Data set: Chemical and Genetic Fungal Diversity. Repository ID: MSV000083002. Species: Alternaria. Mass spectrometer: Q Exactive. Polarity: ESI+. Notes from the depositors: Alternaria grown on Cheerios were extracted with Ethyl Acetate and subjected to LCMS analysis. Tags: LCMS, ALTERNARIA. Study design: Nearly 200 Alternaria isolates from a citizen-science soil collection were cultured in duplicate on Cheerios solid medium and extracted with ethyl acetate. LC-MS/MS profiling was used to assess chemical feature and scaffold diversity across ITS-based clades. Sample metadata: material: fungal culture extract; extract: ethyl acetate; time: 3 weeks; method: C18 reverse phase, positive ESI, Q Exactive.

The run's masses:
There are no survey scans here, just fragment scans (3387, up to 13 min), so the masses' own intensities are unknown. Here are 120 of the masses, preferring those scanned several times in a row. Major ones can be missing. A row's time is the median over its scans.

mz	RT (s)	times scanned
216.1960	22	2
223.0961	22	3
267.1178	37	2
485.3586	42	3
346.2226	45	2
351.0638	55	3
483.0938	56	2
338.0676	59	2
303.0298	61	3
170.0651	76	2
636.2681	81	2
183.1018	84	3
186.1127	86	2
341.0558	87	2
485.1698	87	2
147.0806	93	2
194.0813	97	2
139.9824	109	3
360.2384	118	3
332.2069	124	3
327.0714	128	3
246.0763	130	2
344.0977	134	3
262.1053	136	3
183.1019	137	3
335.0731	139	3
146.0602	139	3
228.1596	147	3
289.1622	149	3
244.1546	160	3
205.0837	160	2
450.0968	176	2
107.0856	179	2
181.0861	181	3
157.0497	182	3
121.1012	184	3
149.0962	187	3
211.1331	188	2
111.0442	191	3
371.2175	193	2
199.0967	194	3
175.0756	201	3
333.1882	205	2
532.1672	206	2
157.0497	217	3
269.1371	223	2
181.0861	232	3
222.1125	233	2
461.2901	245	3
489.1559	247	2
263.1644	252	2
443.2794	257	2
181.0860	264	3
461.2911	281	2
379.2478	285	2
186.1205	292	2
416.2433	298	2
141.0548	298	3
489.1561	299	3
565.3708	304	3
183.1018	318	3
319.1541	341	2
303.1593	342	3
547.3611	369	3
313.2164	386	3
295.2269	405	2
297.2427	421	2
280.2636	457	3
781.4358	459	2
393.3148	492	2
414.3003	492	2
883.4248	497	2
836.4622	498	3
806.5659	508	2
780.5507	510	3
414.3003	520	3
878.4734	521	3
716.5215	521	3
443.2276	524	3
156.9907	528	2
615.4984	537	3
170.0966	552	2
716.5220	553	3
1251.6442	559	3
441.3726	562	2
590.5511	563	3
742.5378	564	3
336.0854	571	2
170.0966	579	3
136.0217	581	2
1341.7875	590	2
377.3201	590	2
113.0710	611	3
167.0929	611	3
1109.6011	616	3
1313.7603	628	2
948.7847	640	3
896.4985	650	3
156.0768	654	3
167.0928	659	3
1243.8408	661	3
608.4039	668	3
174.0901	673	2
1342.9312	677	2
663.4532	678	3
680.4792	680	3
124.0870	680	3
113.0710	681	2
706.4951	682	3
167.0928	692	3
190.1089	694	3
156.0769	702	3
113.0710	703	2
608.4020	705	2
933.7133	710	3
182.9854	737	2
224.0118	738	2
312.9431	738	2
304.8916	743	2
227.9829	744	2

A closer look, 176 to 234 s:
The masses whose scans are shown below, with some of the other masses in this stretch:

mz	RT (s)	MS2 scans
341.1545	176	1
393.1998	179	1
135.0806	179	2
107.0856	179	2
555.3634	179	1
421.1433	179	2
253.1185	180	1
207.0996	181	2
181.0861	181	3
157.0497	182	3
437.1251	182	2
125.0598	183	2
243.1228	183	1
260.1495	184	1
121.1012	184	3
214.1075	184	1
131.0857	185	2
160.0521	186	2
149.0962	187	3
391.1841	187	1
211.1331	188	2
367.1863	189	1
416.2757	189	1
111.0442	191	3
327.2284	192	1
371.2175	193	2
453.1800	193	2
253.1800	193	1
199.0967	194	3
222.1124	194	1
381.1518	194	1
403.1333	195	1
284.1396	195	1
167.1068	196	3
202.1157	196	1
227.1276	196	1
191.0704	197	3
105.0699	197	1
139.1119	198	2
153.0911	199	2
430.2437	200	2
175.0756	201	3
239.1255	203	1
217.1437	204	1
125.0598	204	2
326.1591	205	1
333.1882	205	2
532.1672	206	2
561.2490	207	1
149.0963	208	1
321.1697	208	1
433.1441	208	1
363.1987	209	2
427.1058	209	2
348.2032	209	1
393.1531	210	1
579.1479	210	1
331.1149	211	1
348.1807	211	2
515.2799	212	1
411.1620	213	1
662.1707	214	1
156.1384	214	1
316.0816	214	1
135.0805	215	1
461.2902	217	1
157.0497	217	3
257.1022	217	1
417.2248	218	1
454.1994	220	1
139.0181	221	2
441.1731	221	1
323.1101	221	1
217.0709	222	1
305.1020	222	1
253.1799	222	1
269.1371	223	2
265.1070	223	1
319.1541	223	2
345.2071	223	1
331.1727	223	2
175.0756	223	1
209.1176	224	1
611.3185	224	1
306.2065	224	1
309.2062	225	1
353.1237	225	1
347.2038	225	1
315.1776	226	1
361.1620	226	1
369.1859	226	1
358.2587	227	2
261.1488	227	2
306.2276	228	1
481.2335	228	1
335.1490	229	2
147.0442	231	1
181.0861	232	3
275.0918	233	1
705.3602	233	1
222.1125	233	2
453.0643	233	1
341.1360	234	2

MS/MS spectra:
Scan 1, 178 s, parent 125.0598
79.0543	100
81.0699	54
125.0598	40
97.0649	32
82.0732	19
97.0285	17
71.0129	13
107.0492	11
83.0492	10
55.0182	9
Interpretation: Ion formula C7H9O2+; adduct and structure open. (p = 0.99).
Peak assignments: 125.0598 = C7H9O2+ precursor; 107.0492 = C7H7O+; 97.0649 = C6H9O+; 97.0285 = C5H5O2+; 83.0492 = C5H7O+; 81.0699 = C6H9+; 79.0543 = C6H7+; 71.0129 = C3H3O2+; 55.0182 = C3H3O+

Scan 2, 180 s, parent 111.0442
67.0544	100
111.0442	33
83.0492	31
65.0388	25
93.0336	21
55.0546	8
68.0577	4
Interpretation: Ion formula C6H7O2+; adduct and structure open. (p = 1.00).
Peak assignments: 111.0442 = C6H7O2+ precursor; 93.0336 = C6H5O+; 83.0492 = C5H7O+; 67.0544 = C5H7+; 65.0388 = C5H5+; 55.0546 = C4H7+

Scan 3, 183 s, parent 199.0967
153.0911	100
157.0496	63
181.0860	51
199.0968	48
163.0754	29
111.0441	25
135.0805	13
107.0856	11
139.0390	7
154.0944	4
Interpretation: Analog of Frequentin (CCCC=CC=CC1CC(O)C(O)C(=O)C1C=O); mass difference -54.0470, -C4H6. 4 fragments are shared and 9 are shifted. Ion C10H15O4+, neutral C10H14O4. The formula is firmer than the structure.
Peak assignments: 199.0968 = C10H15O4+ precursor; 181.0860 = C10H13O3+; 163.0754 = C10H11O2+; 157.0496 = C7H9O4+; 153.0911 = C9H13O2+; 139.0390 = C7H7O3+; 135.0805 = C9H11O+; 111.0441 = C6H7O2+; 107.0856 = C8H11+

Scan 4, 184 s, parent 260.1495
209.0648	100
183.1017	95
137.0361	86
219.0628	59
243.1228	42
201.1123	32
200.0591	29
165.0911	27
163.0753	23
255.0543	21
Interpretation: C12H22NO5+; most likely C12H18O5 as [M+NH4]+. No structure assigned. Some main peaks are unassigned, so the spectrum may be mixed.

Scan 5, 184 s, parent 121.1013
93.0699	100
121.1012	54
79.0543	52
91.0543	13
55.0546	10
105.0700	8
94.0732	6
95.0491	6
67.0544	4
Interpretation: Ion formula C9H13+; adduct and structure open. (p = 1.00).
Peak assignments: 121.1012 = C9H13+ precursor; 105.0700 = C8H9+; 93.0699 = C7H9+; 91.0543 = C7H7+; 79.0543 = C6H7+; 67.0544 = C5H7+; 55.0546 = C4H7+

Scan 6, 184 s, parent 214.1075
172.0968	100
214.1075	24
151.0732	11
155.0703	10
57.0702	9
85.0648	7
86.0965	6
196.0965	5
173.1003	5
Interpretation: Ion formula C10H16NO4+; adduct and structure open. (p = 1.00).
Peak assignments: 214.1075 = C10H16NO4+ precursor; 196.0965 = C10H14NO3+; 172.0968 = C8H14NO3+; 155.0703 = C8H11O3+; 86.0965 = C5H12N+; 85.0648 = C5H9O+; 57.0702 = C4H9+

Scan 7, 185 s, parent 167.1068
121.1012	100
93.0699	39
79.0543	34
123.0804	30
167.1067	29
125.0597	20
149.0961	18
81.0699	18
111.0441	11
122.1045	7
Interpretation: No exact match. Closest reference: FA 9:2 ([M+H]+ 155.1067), shifted by +12.0000 (+C). 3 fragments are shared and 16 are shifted. So [M+H]+ of C10H14O2. The link is tentative.
Peak assignments: 167.1067 = C10H15O2+ precursor; 149.0961 = C10H13O+; 125.0597 = C7H9O2+; 123.0804 = C8H11O+; 121.1012 = C9H13+; 111.0441 = C6H7O2+; 93.0699 = C7H9+; 81.0699 = C6H9+; 79.0543 = C6H7+

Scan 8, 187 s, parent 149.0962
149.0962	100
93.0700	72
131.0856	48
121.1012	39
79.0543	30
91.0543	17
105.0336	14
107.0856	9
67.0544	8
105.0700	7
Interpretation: Ion formula C10H13O+; adduct and structure open. (p = 1.00).
Peak assignments: 149.0962 = C10H13O+ precursor; 131.0856 = C10H11+; 121.1012 = C9H13+; 107.0856 = C8H11+; 105.0700 = C8H9+; 105.0336 = C7H5O+; 93.0700 = C7H9+; 91.0543 = C7H7+; 79.0543 = C6H7+; 67.0544 = C5H7+

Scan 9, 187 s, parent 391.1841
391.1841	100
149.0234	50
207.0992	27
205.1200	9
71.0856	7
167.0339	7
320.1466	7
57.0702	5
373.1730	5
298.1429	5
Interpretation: C18H28N2NaO6+; most likely C18H28N2O6 as [M+Na]+. No structure assigned. A better scan would help confirm this. (p = 0.87).
Peak assignments: 391.1841 = C18H28N2NaO6+ precursor; 373.1730 = C18H26N2NaO5+; 320.1466 = C15H23NNaO5+; 207.0992 = C10H16NaO3+; 205.1200 = C11H18NaO2+; 167.0339 = C8H7O4+; 149.0234 = C8H5O3+; 71.0856 = C5H11+; 57.0702 = C4H9+

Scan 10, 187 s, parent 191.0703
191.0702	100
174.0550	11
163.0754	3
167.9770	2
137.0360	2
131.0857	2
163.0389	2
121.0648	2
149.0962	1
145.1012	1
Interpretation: Ion formula probably C11H11O3+. A better scan would help confirm this.

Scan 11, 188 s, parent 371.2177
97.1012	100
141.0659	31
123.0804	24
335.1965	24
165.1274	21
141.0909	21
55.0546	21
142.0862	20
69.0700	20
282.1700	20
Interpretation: Ion formula probably C18H31N2O6+. This ion alone may not settle the call. (p = 0.85).
Peak assignments: 335.1965 = C18H27N2O4+; 282.1700 = C15H24NO4+; 165.1274 = C11H17O+; 142.0862 = C7H12NO2+; 141.0909 = C8H13O2+; 141.0659 = C6H9N2O2+; 123.0804 = C8H11O+; 97.1012 = C7H13+; 69.0700 = C5H9+; 55.0546 = C4H7+

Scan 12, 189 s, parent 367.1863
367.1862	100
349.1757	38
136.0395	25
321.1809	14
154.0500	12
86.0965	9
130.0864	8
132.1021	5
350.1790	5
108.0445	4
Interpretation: C18H27N2O6+; most likely C18H26N2O6 as [M+H]+. No structure assigned. (p = 0.96).
Peak assignments: 367.1862 = C18H27N2O6+ precursor; 349.1757 = C18H25N2O5+; 321.1809 = C17H25N2O4+; 154.0500 = C7H8NO3+; 136.0395 = C7H6NO2+; 132.1021 = C6H14NO2+; 130.0864 = C6H12NO2+; 108.0445 = C6H6NO+; 86.0965 = C5H12N+

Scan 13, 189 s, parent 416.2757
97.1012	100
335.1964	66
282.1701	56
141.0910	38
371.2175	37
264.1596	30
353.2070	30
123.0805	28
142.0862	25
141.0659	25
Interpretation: Mass differences fit C2H7N to 371.2175. Ranked ion formulas (unconfirmed): C20H38N3O6+, score 0.53. The first would be C20H37N3O6 as [M+H]+. If C20H38N3O6+: assigned ions: 371.2175 C18H31N2O6+, 353.2070 C18H29N2O5+, 335.1964 C18H27N2O4+, 282.1701 C15H24NO4+, 142.0862 C7H12NO2+, 141.0910 C8H13O2+, 141.0659 C6H9N2O2+, 123.0805 C8H11O+, 97.1012 C7H13+. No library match.

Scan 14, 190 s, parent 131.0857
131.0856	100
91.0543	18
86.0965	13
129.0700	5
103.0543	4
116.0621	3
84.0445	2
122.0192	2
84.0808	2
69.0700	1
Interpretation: Mass differences fit C2H4 to 103.0543. Small ions: 129.0700 C10H9+, 103.0543 C8H7+, 91.0543 C7H7+. No confident formula. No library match.

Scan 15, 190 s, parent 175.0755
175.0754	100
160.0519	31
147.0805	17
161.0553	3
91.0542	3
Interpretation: Ion formula C11H11O2+; adduct and structure open. (p = 1.00).
Peak assignments: 175.0754 = C11H11O2+ precursor; 160.0519 = C10H8O2+•; 147.0805 = C10H11O+; 91.0542 = C7H7+

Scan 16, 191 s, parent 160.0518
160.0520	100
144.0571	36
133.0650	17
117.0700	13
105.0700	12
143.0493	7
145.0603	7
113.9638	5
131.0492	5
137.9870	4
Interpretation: No confident formula. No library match.

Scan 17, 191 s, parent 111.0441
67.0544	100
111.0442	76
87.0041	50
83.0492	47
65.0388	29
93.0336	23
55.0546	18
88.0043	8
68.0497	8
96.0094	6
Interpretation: Ion formula C6H7O2+; adduct and structure open. (p = 1.00).
Peak assignments: 111.0442 = C6H7O2+ precursor; 93.0336 = C6H5O+; 83.0492 = C5H7O+; 67.0544 = C5H7+; 65.0388 = C5H5+; 55.0546 = C4H7+

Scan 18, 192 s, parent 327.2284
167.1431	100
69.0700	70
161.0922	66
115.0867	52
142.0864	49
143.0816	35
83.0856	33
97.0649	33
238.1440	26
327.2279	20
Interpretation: Ion formula probably C17H31N2O4+. (p = 0.56).
Peak assignments: 327.2279 = C17H31N2O4+ precursor; 238.1440 = C13H20NO3+; 167.1431 = C11H19O+; 161.0922 = C6H13N2O3+; 143.0816 = C6H11N2O2+; 142.0864 = C7H12NO2+; 115.0867 = C5H11N2O+; 97.0649 = C6H9O+; 83.0856 = C6H11+; 69.0700 = C5H9+

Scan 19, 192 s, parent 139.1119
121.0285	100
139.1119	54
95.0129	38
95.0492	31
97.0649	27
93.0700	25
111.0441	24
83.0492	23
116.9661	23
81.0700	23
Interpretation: Ion formula C9H15O+; adduct and structure open.

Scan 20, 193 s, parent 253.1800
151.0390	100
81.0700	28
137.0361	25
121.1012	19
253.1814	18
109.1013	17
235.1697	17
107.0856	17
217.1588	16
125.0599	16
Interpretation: C15H25O3+; most likely C15H24O3 as [M+H]+. No structure assigned. A better scan would help confirm this. (p = 0.76).
Peak assignments: 253.1814 = C15H25O3+ precursor; 235.1697 = C15H23O2+; 217.1588 = C15H21O+; 125.0599 = C7H9O2+; 121.1012 = C9H13+; 109.1013 = C8H13+; 107.0856 = C8H11+; 81.0700 = C6H9+

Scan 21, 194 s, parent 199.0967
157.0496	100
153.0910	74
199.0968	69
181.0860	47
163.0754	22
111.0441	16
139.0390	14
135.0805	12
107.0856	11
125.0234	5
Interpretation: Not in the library, but it fragments like Frequentin (CCCC=CC=CC1CC(O)C(O)C(=O)C1C=O) offset by -54.0470 = -C4H6. (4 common, 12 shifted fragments) Formula C10H14O4, [M+H]+. The scaffold is a hypothesis.
Peak assignments: 199.0968 = C10H15O4+ precursor; 181.0860 = C10H13O3+; 163.0754 = C10H11O2+; 157.0496 = C7H9O4+; 153.0910 = C9H13O2+; 139.0390 = C7H7O3+; 135.0805 = C9H11O+; 111.0441 = C6H7O2+; 107.0856 = C8H11+

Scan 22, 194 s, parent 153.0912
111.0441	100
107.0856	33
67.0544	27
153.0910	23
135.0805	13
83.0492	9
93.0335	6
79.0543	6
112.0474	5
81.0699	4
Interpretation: Ion formula C9H13O2+; adduct and structure open. (p = 0.99).
Peak assignments: 153.0910 = C9H13O2+ precursor; 135.0805 = C9H11O+; 111.0441 = C6H7O2+; 107.0856 = C8H11+; 93.0335 = C6H5O+; 83.0492 = C5H7O+; 81.0699 = C6H9+; 79.0543 = C6H7+; 67.0544 = C5H7+

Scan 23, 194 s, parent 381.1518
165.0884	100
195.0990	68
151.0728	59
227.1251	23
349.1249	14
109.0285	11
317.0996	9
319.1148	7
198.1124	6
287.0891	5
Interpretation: Ion formula probably C17H26NaO8+. This ion alone may not settle the call. (p = 0.51).
Peak assignments: 349.1249 = C16H22NaO7+; 319.1148 = C15H20NaO6+; 227.1251 = C10H20NaO4+; 195.0990 = C9H16NaO3+; 165.0884 = C8H14NaO2+; 151.0728 = C7H12NaO2+; 109.0285 = C6H5O2+

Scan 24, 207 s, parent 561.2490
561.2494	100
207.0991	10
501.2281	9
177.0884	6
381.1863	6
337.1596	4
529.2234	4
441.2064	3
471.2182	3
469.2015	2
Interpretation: Ion formula C20H38N6NaO11+; adduct and structure open. This ion alone may not settle the call. (p = 0.91).
Peak assignments: 561.2494 = C20H38N6NaO11+ precursor; 529.2234 = C19H34N6NaO10+; 501.2281 = C18H34N6NaO9+; 471.2182 = C17H32N6NaO8+; 469.2015 = C17H30N6NaO8+; 381.1863 = C14H26N6NaO5+; 337.1596 = C12H22N6NaO4+

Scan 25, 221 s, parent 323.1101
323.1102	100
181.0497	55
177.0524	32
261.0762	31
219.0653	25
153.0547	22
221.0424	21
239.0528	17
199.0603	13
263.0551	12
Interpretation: C14H20NaO7+; most likely C14H20O7 as [M+Na]+. No structure assigned. (p = 0.94).
Peak assignments: 323.1102 = C14H20NaO7+ precursor; 239.0528 = C9H12NaO6+; 221.0424 = C9H10NaO5+; 219.0653 = C12H11O4+; 199.0603 = C9H11O5+; 181.0497 = C9H9O4+; 177.0524 = C8H10NaO3+; 153.0547 = C8H9O3+

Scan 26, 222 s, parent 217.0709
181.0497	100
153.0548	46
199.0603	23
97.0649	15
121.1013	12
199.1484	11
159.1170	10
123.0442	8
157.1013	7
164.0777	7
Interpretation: C9H13O6+; most likely C9H12O6 as [M+H]+. No structure assigned. (p = 0.94).
Peak assignments: 199.0603 = C9H11O5+; 181.0497 = C9H9O4+; 153.0548 = C8H9O3+; 123.0442 = C7H7O2+; 97.0649 = C6H9O+

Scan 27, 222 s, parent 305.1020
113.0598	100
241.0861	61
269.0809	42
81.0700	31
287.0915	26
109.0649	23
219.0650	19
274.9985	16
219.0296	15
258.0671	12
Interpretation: C16H17O6+; most likely C16H16O6 as [M+H]+. No structure assigned. (p = 0.93).
Peak assignments: 287.0915 = C16H15O5+; 269.0809 = C16H13O4+; 241.0861 = C15H13O3+; 219.0650 = C12H11O4+; 219.0296 = C11H7O5+; 113.0598 = C6H9O2+; 109.0649 = C7H9O+; 81.0700 = C6H9+
Candidates for C16H16O6 [M+H]+, with the chance of each: Coryoctalactone E, CC(O)CC=CC1=CC(=O)c2c(O)cc(O)cc2CC(=O)O1, p=0.07; Curvulone A, CC1CCC(=O)CC2Oc3cc(O)cc(c3C2=O)CC(=O)O1, p=0.04; something else, p=0.89

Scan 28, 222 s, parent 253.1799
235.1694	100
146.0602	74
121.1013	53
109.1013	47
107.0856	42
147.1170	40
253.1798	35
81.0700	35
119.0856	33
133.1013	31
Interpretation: C15H25O3+; most likely C15H24O3 as [M+H]+. No structure assigned. (p = 0.92).
Peak assignments: 253.1798 = C15H25O3+ precursor; 235.1694 = C15H23O2+; 147.1170 = C11H15+; 133.1013 = C10H13+; 121.1013 = C9H13+; 119.0856 = C9H11+; 109.1013 = C8H13+; 107.0856 = C8H11+; 81.0700 = C6H9+

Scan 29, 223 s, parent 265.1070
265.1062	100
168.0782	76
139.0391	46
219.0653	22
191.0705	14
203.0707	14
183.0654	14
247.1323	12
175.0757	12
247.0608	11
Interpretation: Ion formula C14H17O5+; adduct and structure open. (p = 0.98).
Peak assignments: 265.1062 = C14H17O5+ precursor; 219.0653 = C12H11O4+; 203.0707 = C12H11O3+; 191.0705 = C11H11O3+; 183.0654 = C9H11O4+; 175.0757 = C11H11O2+; 168.0782 = C9H12O3+•; 139.0391 = C7H7O3+

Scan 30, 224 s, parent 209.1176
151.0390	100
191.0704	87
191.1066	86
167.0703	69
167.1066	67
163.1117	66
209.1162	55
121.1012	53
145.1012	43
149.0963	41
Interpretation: Ion formula C12H17O3+; adduct and structure open. (p = 0.99).
Peak assignments: 209.1162 = C12H17O3+ precursor; 191.1066 = C12H15O2+; 167.1066 = C10H15O2+; 167.0703 = C9H11O3+; 163.1117 = C11H15O+; 151.0390 = C8H7O3+; 149.0963 = C10H13O+; 145.1012 = C11H13+; 121.1012 = C9H13+

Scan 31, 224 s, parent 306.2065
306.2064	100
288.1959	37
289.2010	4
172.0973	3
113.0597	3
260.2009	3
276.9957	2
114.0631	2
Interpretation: Ion formula C18H28NO3+; adduct and structure open. (p = 1.00).
Peak assignments: 306.2064 = C18H28NO3+ precursor; 288.1959 = C18H26NO2+; 260.2009 = C17H26NO+; 172.0973 = C8H14NO3+; 113.0597 = C6H9O2+

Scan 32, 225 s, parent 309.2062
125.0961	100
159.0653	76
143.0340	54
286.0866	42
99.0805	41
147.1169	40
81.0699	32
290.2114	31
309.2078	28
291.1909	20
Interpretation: Ion formula C18H29O4+; adduct and structure open. (p = 0.98).
Peak assignments: 309.2078 = C18H29O4+ precursor; 159.0653 = C7H11O4+; 147.1169 = C11H15+; 143.0340 = C6H7O4+; 125.0961 = C8H13O+; 99.0805 = C6H11O+; 81.0699 = C6H9+

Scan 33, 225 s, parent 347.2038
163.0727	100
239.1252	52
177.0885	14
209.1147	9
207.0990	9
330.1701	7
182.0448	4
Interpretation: [M+H]+ of C13H26N6O5; best candidate, uncertain: COCNc1nc(N(COC)COC)nc(N(COC)COC)n1. (p = 0.69). Class: Triazines.
Peak assignments: 182.0448 = C8H8NO4+; 177.0885 = C7H9N6+; 163.0727 = C6H7N6+
Candidates for C13H26N6O5 [M+H]+, with the chance of each: COCNc1nc(N(COC)COC)nc(N(COC)COC)n1, p=0.69; something else, p=0.31

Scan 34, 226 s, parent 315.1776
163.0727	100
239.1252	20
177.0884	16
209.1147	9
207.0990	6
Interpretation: Ion formula C12H23N6O4+; adduct and structure open. This ion alone may not settle the call. (p = 0.95).
Peak assignments: 239.1252 = C9H15N6O2+; 209.1147 = C8H13N6O+; 163.0727 = C6H7N6+

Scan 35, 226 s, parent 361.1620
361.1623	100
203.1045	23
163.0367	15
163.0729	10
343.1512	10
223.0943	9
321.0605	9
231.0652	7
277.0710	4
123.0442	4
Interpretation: C18H26NaO6+; most likely C18H26O6 as [M+Na]+. No structure assigned. (p = 0.92).
Peak assignments: 361.1623 = C18H26NaO6+ precursor; 343.1512 = C18H24NaO5+; 223.0943 = C10H16NaO4+; 203.1045 = C11H16NaO2+; 163.0729 = C8H12NaO2+; 163.0367 = C7H8NaO3+; 123.0442 = C7H7O2+

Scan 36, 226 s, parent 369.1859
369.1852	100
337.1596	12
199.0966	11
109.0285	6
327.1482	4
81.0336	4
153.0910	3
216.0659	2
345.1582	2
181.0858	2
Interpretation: Appears at about the same time as scan 33, and together they fit one molecule, C13H26N6O5, as [M+H]+ there and [M+Na]+ here. [M+Na]+ of C13H26N6O5; best candidate, uncertain: COCNc1nc(N(COC)COC)nc(N(COC)COC)n1. This ion alone may not settle the call. (p = 0.64).
Peak assignments: 369.1852 = C13H26N6NaO5+ precursor; 337.1596 = C12H22N6NaO4+; 153.0910 = C9H13O2+; 109.0285 = C6H5O2+; 81.0336 = C5H5O+

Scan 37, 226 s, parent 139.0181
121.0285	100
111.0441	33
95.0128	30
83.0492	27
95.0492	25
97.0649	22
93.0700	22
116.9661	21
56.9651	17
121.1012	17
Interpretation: No confident formula. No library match.

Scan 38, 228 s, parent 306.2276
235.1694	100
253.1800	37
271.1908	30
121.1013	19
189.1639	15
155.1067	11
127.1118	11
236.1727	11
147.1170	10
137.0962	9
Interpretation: C15H32NO5+; most likely C15H28O5 as [M+NH4]+. No structure assigned. (p = 0.98).
Peak assignments: 271.1908 = C15H27O4+; 253.1800 = C15H25O3+; 235.1694 = C15H23O2+; 189.1639 = C14H21+; 155.1067 = C9H15O2+; 147.1170 = C11H15+; 137.0962 = C9H13O+; 127.1118 = C8H15O+; 121.1013 = C9H13+

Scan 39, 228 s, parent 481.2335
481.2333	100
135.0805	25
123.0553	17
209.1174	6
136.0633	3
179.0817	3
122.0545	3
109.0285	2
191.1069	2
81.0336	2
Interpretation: Ion formula C27H33N2O6+; adduct and structure open. (p = 0.94). Class: Benzene and substituted derivatives.
Peak assignments: 481.2333 = C27H33N2O6+ precursor; 209.1174 = C12H17O3+; 191.1069 = C12H15O2+; 179.0817 = C9H11N2O2+; 136.0633 = C7H8N2O+•; 135.0805 = C9H11O+; 123.0553 = C6H7N2O+; 109.0285 = C6H5O2+; 81.0336 = C5H5O+

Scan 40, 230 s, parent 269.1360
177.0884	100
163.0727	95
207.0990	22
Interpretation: Ion formula C12H22NaO5+; adduct and structure open. This ion alone may not settle the call. (p = 0.93).
Peak assignments: 207.0990 = C10H16NaO3+; 177.0884 = C9H14NaO2+; 163.0727 = C8H12NaO2+

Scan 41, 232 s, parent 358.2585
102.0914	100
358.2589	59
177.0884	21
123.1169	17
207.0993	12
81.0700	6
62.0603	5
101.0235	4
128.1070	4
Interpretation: Ion formula probably C19H36NO5+. (p = 0.61).
Peak assignments: 358.2589 = C19H36NO5+ precursor; 128.1070 = C7H14NO+; 123.1169 = C9H15+; 102.0914 = C5H12NO+; 101.0235 = C4H5O3+; 81.0700 = C6H9+; 62.0603 = C2H8NO+
Candidates for C19H35NO5 [M+H]+, with the chance of each: CCCCOC(=O)CCC(=O)OC1CC(C)(C)N(CCO)C(C)(C)C1 (in silico), p=0.12; something else, p=0.88

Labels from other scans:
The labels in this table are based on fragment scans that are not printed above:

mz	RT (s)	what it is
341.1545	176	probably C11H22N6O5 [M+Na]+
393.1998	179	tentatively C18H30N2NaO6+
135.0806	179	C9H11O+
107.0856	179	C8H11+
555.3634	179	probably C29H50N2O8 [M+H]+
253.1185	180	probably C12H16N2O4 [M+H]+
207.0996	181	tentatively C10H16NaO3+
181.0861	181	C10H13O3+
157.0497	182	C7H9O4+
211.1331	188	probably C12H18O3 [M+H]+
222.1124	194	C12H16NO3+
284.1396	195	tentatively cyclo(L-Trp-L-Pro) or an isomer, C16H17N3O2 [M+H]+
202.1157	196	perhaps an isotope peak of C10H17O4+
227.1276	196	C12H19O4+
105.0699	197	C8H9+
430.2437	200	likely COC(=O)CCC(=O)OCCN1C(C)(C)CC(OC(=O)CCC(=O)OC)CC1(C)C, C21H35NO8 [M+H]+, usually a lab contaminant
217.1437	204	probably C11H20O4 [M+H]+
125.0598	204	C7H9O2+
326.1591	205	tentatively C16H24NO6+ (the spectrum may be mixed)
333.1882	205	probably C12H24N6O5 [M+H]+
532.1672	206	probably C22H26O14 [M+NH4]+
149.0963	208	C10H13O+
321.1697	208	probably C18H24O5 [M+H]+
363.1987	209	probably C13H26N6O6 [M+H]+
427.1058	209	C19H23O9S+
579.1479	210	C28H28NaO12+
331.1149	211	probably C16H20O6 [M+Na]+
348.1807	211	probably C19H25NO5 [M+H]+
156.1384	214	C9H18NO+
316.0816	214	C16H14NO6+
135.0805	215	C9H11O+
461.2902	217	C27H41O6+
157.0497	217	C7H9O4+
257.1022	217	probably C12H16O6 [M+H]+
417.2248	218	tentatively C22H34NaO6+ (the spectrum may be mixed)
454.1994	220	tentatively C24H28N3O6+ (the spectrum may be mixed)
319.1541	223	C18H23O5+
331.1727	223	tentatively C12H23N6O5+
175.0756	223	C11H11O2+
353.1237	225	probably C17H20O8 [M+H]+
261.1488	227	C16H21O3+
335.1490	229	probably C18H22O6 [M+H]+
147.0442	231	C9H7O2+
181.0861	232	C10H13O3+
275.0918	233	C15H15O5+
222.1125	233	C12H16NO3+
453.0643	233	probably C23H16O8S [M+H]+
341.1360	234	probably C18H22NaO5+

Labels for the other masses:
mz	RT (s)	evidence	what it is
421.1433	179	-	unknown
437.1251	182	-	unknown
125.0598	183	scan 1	C7H9O2+
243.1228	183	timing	probably [M+H]+ of the molecule that gives 260.1495 (C12H18O5)
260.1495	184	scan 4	probably C12H18O5 [M+NH4]+ (the spectrum may be mixed)
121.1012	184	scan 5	C9H13+
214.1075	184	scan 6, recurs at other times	C10H16NO4+ (perhaps background, or a peak's tail)
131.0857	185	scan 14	unknown
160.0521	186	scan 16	unknown
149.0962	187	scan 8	C10H13O+
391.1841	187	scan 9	probably C18H28N2O6 [M+Na]+
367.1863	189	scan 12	probably C18H26N2O6 [M+H]+
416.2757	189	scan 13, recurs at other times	unknown (perhaps background, or a peak's tail)
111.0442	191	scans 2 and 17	C6H7O2+
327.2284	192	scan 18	tentatively C17H31N2O4+
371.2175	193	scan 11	tentatively C18H31N2O6+
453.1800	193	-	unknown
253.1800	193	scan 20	probably C15H24O3 [M+H]+
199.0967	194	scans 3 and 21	probably C10H14O4 [M+H]+
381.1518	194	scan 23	tentatively C17H26NaO8+
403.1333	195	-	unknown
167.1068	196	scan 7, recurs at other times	probably C10H14O2 [M+H]+ (perhaps background, or a peak's tail)
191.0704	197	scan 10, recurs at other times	tentatively C11H11O3+ (perhaps background, or a peak's tail)
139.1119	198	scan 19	probably C9H15O+
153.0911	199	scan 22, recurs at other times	C9H13O2+ (perhaps background, or a peak's tail)
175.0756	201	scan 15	C11H11O2+
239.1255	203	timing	probably [M+Na]+ of the molecule that gives 217.1437 (C11H20O4)
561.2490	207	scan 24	probably C20H38N6NaO11+
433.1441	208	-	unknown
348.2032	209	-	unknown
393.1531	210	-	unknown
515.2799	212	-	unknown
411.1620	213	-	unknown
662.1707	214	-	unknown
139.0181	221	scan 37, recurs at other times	unknown (perhaps background, or a peak's tail)
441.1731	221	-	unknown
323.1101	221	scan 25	probably C14H20O7 [M+Na]+
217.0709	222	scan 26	probably C9H12O6 [M+H]+
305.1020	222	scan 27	probably C16H16O6 [M+H]+
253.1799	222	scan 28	probably C15H24O3 [M+H]+
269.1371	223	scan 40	probably C12H22NaO5+
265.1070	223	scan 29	C14H17O5+
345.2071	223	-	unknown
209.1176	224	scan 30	C12H17O3+
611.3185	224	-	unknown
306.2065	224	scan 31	C18H28NO3+
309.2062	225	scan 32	C18H29O4+
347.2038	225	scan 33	tentatively COCNc1nc(N(COC)COC)nc(N(COC)COC)n1, C13H26N6O5 [M+H]+, usually a lab contaminant
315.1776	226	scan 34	probably C12H23N6O4+
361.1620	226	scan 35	probably C18H26O6 [M+Na]+
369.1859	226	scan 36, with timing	probably [M+Na]+ of the molecule that gives 347.2038 (tentatively COCNc1nc(N(COC)COC)nc(N(COC)COC)n1), usually a lab contaminant
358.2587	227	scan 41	tentatively C19H36NO5+
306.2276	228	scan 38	probably C15H28O5 [M+NH4]+
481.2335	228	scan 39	C27H33N2O6+
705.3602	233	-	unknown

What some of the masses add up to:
- At 184 s, 2 masses probably come from one molecule, C12H18O5: 260.1495 [M+NH4]+ and 243.1228 [M+H]+.
- At 204 s, 2 masses probably come from one molecule, C11H20O4: 217.1437 [M+H]+ and 239.1255 [M+Na]+.
- At 225 s, 2 masses probably come from one molecule, tentatively COCNc1nc(N(COC)COC)nc(N(COC)COC)n1 (C13H26N6O5), usually a lab contaminant: 347.2038 [M+H]+ and 369.1859 [M+Na]+.